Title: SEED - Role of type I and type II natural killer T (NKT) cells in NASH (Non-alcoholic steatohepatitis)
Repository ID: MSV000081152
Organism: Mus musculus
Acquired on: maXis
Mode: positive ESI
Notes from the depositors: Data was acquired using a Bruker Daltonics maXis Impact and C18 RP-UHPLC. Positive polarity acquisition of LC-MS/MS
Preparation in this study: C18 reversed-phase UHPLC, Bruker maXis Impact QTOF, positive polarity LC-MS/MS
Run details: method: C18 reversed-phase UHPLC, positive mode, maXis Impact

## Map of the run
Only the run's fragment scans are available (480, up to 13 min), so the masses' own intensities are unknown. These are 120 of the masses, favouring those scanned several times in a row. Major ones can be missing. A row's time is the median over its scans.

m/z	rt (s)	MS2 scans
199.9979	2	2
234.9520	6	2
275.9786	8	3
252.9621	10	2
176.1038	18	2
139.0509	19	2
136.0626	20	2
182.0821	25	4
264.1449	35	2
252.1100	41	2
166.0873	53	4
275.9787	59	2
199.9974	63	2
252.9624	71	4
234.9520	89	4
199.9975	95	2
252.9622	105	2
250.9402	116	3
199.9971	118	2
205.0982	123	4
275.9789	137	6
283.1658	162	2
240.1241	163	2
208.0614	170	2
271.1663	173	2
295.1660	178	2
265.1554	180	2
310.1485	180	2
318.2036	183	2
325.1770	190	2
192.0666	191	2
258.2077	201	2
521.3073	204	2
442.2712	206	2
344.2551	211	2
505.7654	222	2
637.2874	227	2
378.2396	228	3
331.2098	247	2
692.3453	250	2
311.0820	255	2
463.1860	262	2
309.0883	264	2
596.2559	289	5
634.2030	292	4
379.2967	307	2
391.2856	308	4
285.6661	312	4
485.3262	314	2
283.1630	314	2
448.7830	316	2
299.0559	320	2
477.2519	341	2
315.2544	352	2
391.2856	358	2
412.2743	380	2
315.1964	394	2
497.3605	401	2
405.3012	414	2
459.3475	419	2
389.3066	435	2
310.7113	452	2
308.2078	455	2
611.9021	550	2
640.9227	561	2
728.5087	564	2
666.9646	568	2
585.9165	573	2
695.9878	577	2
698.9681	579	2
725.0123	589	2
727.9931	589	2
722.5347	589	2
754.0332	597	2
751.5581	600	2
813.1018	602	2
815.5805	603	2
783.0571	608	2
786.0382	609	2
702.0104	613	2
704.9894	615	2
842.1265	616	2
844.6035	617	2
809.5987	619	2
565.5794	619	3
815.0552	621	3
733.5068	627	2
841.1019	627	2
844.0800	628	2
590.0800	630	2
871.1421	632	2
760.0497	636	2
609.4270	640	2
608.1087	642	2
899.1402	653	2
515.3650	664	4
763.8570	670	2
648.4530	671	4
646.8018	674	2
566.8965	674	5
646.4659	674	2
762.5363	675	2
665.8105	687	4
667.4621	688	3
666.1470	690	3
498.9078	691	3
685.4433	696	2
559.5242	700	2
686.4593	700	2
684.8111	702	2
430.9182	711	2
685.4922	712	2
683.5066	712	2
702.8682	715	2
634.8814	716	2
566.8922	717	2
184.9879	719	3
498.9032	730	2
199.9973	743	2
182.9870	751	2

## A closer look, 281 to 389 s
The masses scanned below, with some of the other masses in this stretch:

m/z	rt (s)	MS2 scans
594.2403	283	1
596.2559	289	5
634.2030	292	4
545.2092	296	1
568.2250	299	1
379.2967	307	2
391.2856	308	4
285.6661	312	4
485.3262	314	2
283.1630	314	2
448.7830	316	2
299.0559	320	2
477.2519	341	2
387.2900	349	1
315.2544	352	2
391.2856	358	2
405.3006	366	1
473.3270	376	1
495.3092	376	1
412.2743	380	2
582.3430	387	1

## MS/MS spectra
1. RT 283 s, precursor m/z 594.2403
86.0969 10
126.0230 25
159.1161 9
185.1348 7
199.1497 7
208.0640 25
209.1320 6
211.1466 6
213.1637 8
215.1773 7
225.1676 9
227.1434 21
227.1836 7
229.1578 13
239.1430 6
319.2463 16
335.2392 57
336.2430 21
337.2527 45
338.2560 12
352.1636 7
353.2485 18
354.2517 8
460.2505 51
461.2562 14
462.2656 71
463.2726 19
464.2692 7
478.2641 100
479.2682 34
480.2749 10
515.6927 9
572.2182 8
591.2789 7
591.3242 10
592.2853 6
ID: Ion formula probably C26H44NO10S2+. (p = 0.64). Class: Steroids and steroid derivatives.
Peak assignments: 86.0969 C5H12N+; 126.0230 C2H8NO3S+; 199.1497 C15H19+; 208.0640 C7H14NO4S+; 209.1320 C16H17+; 213.1637 C16H21+; 225.1676 C14H25S+; 227.1434 C16H19O+; 227.1836 C14H27S+; 239.1430 C17H19O+; 319.2463 C21H35S+; 335.2392 C24H31O+; 337.2527 C24H33O+; 353.2485 C24H33O2+; 460.2505 C23H40O7S+•; 463.2726 C23H43O7S+

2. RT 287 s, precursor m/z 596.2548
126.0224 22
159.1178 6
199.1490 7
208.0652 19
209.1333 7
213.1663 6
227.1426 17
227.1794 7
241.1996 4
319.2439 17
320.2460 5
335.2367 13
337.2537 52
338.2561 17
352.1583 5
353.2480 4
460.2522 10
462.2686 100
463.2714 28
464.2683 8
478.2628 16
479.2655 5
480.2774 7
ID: [M+H]+ of C26H45NO10S2; a weak lead is 3-Sulfocholyltaurine, CC(CCC(=O)NCCS(=O)(=O)O)C1CCC2C3C(O)CC4CC(OS(=O)(=O)O)CCC4(C)C3CC(O)C12C or something close to it. (p = 0.52). Class: Steroids and steroid derivatives.
Peak assignments: 126.0224 C2H8NO3S+; 159.1178 C12H15+; 199.1490 C15H19+; 208.0652 C7H14NO4S+; 209.1333 C16H17+; 227.1426 C16H19O+; 227.1794 C17H23+; 241.1996 C15H29S+; 319.2439 C24H31+; 335.2367 C24H31O+; 337.2537 C24H33O+; 352.1583 C18H26NO4S+; 353.2480 C24H33O2+; 462.2686 C22H40NO9+
Candidates for C26H45NO10S2 [M+H]+, with the chance of each: 3-Sulfocholyltaurine, CC(CCC(=O)NCCS(=O)(=O)O)C1CCC2C3C(O)CC4CC(OS(=O)(=O)O)CCC4(C)C3CC(O)C12C, p=0.40; CC(CCC(=O)NCCS(=O)(=O)O)C1CCC2C3C(OS(=O)(=O)O)CC4CC(O)CCC4(C)C3CC(O)C12C, p=0.13; CC(CCC(=O)NCCS(=O)(=O)O)C1CCC2C3C(OS(=O)(=O)O)C(O)C4CC(O)CCC4(C)C3CCC12C, p=0.06; something else, p=0.41

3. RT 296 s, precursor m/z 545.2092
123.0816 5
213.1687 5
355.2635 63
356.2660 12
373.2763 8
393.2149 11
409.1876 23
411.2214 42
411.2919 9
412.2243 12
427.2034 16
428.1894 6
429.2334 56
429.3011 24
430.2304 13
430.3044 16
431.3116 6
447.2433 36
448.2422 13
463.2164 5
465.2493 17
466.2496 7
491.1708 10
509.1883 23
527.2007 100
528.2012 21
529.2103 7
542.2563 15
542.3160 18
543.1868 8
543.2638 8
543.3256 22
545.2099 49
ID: Precursor loses H2O to 527.2007, 2 H2O to 509.1883. Small ions: 123.0816 C8H11O+. No formula scored well. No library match.

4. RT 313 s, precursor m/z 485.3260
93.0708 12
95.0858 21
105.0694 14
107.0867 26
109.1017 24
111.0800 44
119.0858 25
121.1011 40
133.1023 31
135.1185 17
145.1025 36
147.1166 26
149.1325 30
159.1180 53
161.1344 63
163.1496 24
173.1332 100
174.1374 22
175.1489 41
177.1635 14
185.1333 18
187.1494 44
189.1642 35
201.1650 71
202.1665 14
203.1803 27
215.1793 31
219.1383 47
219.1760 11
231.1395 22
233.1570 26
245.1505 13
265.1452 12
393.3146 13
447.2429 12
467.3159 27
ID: C30H45O5+; most likely C30H44O5 as [M+H]+. No structure assigned. (p = 0.82). Class: Prenol lipids.
Peak assignments: 93.0708 C7H9+; 95.0858 C7H11+; 105.0694 C8H9+; 107.0867 C8H11+; 109.1017 C8H13+; 111.0800 C7H11O+; 119.0858 C9H11+; 121.1011 C9H13+; 133.1023 C10H13+; 145.1025 C11H13+; 147.1166 C11H15+; 149.1325 C11H17+; 159.1180 C12H15+; 163.1496 C12H19+; 173.1332 C13H17+; 175.1489 C13H19+; 177.1635 C13H21+; 185.1333 C14H17+; 187.1494 C14H19+; 189.1642 C14H21+; 201.1650 C15H21+; 203.1803 C15H23+; 215.1793 C16H23+; 219.1383 C14H19O2+; 219.1760 C15H23O+; 231.1395 C15H19O2+; 265.1452 C15H21O4+; 393.3146 C28H41O+; 467.3159 C30H43O4+

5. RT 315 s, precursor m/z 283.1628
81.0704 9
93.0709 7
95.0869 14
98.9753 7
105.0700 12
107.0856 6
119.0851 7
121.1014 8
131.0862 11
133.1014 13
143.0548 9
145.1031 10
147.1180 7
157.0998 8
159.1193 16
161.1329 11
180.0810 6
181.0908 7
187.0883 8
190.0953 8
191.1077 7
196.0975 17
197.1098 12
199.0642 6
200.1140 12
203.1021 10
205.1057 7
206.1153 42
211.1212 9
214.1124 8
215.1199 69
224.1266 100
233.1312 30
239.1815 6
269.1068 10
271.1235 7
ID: Small ions: 95.0869 C7H11+, 81.0704 C6H9+. No formula scored well. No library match.

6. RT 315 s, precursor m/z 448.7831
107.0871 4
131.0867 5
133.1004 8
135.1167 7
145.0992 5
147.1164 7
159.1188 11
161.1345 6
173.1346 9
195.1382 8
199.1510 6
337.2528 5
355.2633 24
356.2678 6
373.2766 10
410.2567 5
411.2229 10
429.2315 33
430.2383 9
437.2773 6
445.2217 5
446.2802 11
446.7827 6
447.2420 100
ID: Small ions: 135.1167 C10H15+, 131.0867 C10H11+. No formula scored well. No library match.

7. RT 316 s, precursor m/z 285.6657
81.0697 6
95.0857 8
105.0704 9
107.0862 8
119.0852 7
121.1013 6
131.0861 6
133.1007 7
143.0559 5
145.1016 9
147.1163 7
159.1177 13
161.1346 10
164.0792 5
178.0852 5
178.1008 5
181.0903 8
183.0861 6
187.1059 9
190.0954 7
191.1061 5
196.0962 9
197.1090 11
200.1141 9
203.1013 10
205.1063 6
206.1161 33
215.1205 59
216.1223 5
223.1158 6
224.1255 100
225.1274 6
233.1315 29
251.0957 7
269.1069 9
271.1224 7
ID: Small ions: 81.0697 C6H9+. No formula scored well. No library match.

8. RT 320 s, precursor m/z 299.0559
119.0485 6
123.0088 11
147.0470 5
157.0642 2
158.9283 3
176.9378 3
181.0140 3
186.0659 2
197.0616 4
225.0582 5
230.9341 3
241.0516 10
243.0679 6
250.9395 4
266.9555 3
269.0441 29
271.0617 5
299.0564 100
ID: [M+H]+ of C16H10O6; best candidate, uncertain: Irilone, O=c1c(-c2ccc(O)cc2)coc2cc3c(c(O)c12)OCO3. (p = 0.65). Class: Isoflavonoids.
Peak assignments: 119.0485 C8H7O+; 181.0140 C8H5O5+; 197.0616 C13H9O2+; 241.0516 C14H9O4+; 269.0441 C15H9O5+; 271.0617 C15H11O5+; 299.0564 C16H11O6+ (precursor)
Candidates for C16H10O6 [M+H]+, with the chance of each: Irilone, O=c1c(-c2ccc(O)cc2)coc2cc3c(c(O)c12)OCO3, p=0.65; 8,9-dihydroxy-7-phenyl-[1,3]dioxolo[4,5-g]chromen-6-one, O=c1oc2cc3c(c(O)c2c(O)c1-c1ccccc1)OCO3, p=0.03; something else, p=0.32

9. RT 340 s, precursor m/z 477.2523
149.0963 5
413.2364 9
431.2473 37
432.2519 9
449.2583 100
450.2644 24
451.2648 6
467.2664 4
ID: Precursor loses CO to 449.2583, CH2O2 to 431.2473. Tentative formulas, best first: C26H37O8+, score 0.27. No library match.

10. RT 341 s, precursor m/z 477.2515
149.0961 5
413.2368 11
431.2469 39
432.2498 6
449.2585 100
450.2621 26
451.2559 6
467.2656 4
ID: Precursor loses CO to 449.2585, CH2O2 to 431.2469, CH2O2 + H2O to 413.2368. No formula scored well. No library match.

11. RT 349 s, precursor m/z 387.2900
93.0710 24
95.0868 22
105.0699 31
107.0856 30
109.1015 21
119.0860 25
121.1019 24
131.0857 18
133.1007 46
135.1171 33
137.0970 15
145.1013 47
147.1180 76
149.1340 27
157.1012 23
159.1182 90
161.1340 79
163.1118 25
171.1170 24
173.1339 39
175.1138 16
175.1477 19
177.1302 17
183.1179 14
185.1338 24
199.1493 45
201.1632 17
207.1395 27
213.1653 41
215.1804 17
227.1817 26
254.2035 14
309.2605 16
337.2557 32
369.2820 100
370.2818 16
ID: [M+H-2H2O]+ of C25H42O5; probably COC(=O)CCC(C)C1CCC2C3C(O)C(O)C4CC(O)CCC4(C)C3CCC12C or a near isomer. (p = 0.83). Class: Steroids and steroid derivatives.
Peak assignments: 93.0710 C7H9+; 95.0868 C7H11+; 105.0699 C8H9+; 107.0856 C8H11+; 109.1015 C8H13+; 119.0860 C9H11+; 121.1019 C9H13+; 131.0857 C10H11+; 133.1007 C10H13+; 135.1171 C10H15+; 137.0970 C9H13O+; 145.1013 C11H13+; 147.1180 C11H15+; 149.1340 C11H17+; 157.1012 C12H13+; 159.1182 C12H15+; 161.1340 C12H17+; 163.1118 C11H15O+; 171.1170 C13H15+; 173.1339 C13H17+; 175.1477 C13H19+; 183.1179 C14H15+; 185.1338 C14H17+; 199.1493 C15H19+; 201.1632 C15H21+; 207.1395 C13H19O2+; 213.1653 C16H21+; 215.1804 C16H23+; 227.1817 C17H23+; 254.2035 C19H26+•; 309.2605 C23H33+; 337.2557 C24H33O+; 369.2820 C25H37O2+
Candidates, with the chance of each: COC(=O)CCC(C)C1CCC2C3C(O)C(O)C4CC(O)CCC4(C)C3CCC12C as [M+H-2H2O]+, p=0.23; COC(=O)CCC(C)C1CCC2C3C(O)CC4(O)CC(O)CCC4(C)C3CCC12C as [M+H-2H2O]+, p=0.08; COC(=O)CCC(C)C1CCC2C3CC(=O)C4CC(O)CCC4(C)C3CCC12C as [M+H-H2O]+, p=0.04; something else, p=0.65

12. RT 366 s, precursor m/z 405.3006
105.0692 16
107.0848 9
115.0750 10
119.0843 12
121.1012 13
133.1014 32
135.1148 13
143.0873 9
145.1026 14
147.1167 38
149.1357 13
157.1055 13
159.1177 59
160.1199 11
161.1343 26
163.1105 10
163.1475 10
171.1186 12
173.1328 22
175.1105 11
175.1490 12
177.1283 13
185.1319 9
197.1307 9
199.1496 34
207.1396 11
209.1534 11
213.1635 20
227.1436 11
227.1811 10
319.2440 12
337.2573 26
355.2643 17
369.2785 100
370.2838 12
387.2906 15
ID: The ion is C25H41O4+. (p = 1.00). Class: Steroids and steroid derivatives.
Peak assignments: 115.0750 C6H11O2+; 121.1012 C9H13+; 133.1014 C10H13+; 145.1026 C11H13+; 147.1167 C11H15+; 159.1177 C12H15+; 171.1186 C13H15+; 173.1328 C13H17+; 175.1490 C13H19+; 177.1283 C12H17O+; 199.1496 C15H19+; 207.1396 C13H19O2+; 209.1534 C13H21O2+; 213.1635 C16H21+; 227.1811 C17H23+; 319.2440 C24H31+; 355.2643 C24H35O2+; 369.2785 C25H37O2+; 387.2906 C25H39O3+

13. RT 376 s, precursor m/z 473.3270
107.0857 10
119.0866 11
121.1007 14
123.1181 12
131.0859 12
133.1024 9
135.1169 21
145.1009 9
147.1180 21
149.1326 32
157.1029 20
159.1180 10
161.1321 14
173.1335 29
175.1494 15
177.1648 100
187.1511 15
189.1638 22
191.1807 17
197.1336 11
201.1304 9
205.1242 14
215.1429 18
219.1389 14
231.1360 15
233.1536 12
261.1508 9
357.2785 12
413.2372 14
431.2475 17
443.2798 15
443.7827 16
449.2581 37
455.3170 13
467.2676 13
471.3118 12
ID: C29H45O5+; most likely C29H44O5 as [M+H]+. No structure assigned. (p = 0.89).
Peak assignments: 107.0857 C8H11+; 119.0866 C9H11+; 121.1007 C9H13+; 123.1181 C9H15+; 131.0859 C10H11+; 133.1024 C10H13+; 135.1169 C10H15+; 145.1009 C11H13+; 147.1180 C11H15+; 149.1326 C11H17+; 157.1029 C12H13+; 159.1180 C12H15+; 161.1321 C12H17+; 173.1335 C13H17+; 175.1494 C13H19+; 177.1648 C13H21+; 189.1638 C14H21+; 191.1807 C14H23+; 197.1336 C15H17+; 205.1242 C13H17O2+; 215.1429 C15H19O+; 219.1389 C14H19O2+; 233.1536 C15H21O2+; 261.1508 C16H21O3+; 357.2785 C24H37O2+; 443.2798 C27H39O5+; 455.3170 C29H43O4+

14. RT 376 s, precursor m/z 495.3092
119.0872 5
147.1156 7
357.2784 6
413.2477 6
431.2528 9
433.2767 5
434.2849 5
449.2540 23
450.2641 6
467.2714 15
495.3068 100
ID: Comes out with scan 13, and the two masses fit one molecule, C29H44O5, as [M+H]+ there and [M+Na]+ here. The ion is then C29H44NaO5+.

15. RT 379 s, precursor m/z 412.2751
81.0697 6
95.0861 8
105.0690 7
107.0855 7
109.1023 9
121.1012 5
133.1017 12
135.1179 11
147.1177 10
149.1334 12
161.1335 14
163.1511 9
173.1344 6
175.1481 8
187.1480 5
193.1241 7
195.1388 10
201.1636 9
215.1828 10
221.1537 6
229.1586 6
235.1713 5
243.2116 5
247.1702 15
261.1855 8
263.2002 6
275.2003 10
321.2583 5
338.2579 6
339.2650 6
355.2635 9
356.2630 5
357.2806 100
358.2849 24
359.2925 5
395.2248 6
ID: Small ions: 173.1344 C13H17+, 161.1335 C12H17+, 149.1334 C11H17+, 147.1177 C11H15+, 135.1179 C10H15+, 133.1017 C10H13+, 121.1012 C9H13+, 109.1023 C8H13+, 107.0855 C8H11+, 95.0861 C7H11+, 81.0697 C6H9+. No formula scored well. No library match.

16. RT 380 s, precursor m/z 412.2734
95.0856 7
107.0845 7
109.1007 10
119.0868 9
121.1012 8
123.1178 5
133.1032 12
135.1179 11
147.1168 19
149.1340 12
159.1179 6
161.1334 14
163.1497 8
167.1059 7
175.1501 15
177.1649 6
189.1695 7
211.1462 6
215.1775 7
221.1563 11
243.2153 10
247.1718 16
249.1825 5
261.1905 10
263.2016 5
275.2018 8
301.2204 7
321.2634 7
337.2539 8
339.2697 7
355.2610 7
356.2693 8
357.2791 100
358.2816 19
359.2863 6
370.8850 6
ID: Small ions: 163.1497 C12H19+, 161.1334 C12H17+, 159.1179 C12H15+, 149.1340 C11H17+, 147.1168 C11H15+, 135.1179 C10H15+, 121.1012 C9H13+, 119.0868 C9H11+, 95.0856 C7H11+. No formula scored well. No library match.

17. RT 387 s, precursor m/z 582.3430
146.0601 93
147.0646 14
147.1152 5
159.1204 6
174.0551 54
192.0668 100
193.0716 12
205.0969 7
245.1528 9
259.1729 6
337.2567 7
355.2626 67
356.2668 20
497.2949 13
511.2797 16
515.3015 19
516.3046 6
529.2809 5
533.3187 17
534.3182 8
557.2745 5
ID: C34H48NO7+; most likely C34H47NO7 as [M+H]+. No structure assigned. This scan alone may not settle the call. (p = 0.86).
Peak assignments: 146.0601 C9H8NO+; 174.0551 C10H8NO2+; 192.0668 C10H10NO3+; 355.2626 C24H35O2+; 515.3015 C30H43O7+; 533.3187 C33H43NO5+•
Candidates for C34H47NO7 [M+H]+, with the chance of each: CC(CCC(=O)O)C1CCC2C3C(O)CC4CC(OC(=O)CC5C(=O)Nc6ccccc65)CCC4(C)C3CC(O)C12C (in silico), p=0.18; something else, p=0.82

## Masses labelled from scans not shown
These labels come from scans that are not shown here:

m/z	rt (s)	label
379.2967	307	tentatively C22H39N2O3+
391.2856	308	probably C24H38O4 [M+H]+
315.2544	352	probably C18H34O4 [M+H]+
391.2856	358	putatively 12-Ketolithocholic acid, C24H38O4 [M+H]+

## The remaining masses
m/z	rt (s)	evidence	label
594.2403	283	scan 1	tentatively C26H44NO10S2+
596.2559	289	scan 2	tentatively 3-Sulfocholyltaurine or an isomer, C26H45NO10S2 [M+H]+
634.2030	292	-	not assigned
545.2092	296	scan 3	not assigned
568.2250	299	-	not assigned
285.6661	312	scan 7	not assigned
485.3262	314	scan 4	probably C30H44O5 [M+H]+
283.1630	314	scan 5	not assigned
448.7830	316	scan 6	not assigned
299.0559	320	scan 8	tentatively Irilone, C16H10O6 [M+H]+
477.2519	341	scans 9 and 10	not assigned
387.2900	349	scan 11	likely COC(=O)CCC(C)C1CCC2C3C(O)C(O)C4CC(O)CCC4(C)C3CCC12C or an isomer, C25H42O5 [M+H-2H2O]+
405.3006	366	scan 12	C25H41O4+
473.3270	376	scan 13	probably C29H44O5 [M+H]+
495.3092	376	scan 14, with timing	probably [M+Na]+ of the molecule that gives 473.3270 (C29H44O5)
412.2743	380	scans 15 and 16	not assigned
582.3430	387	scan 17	probably C34H47NO7 [M+H]+

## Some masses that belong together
- At 376 s, 2 masses probably come from one molecule, C29H44O5: 473.3270 [M+H]+ and 495.3092 [M+Na]+.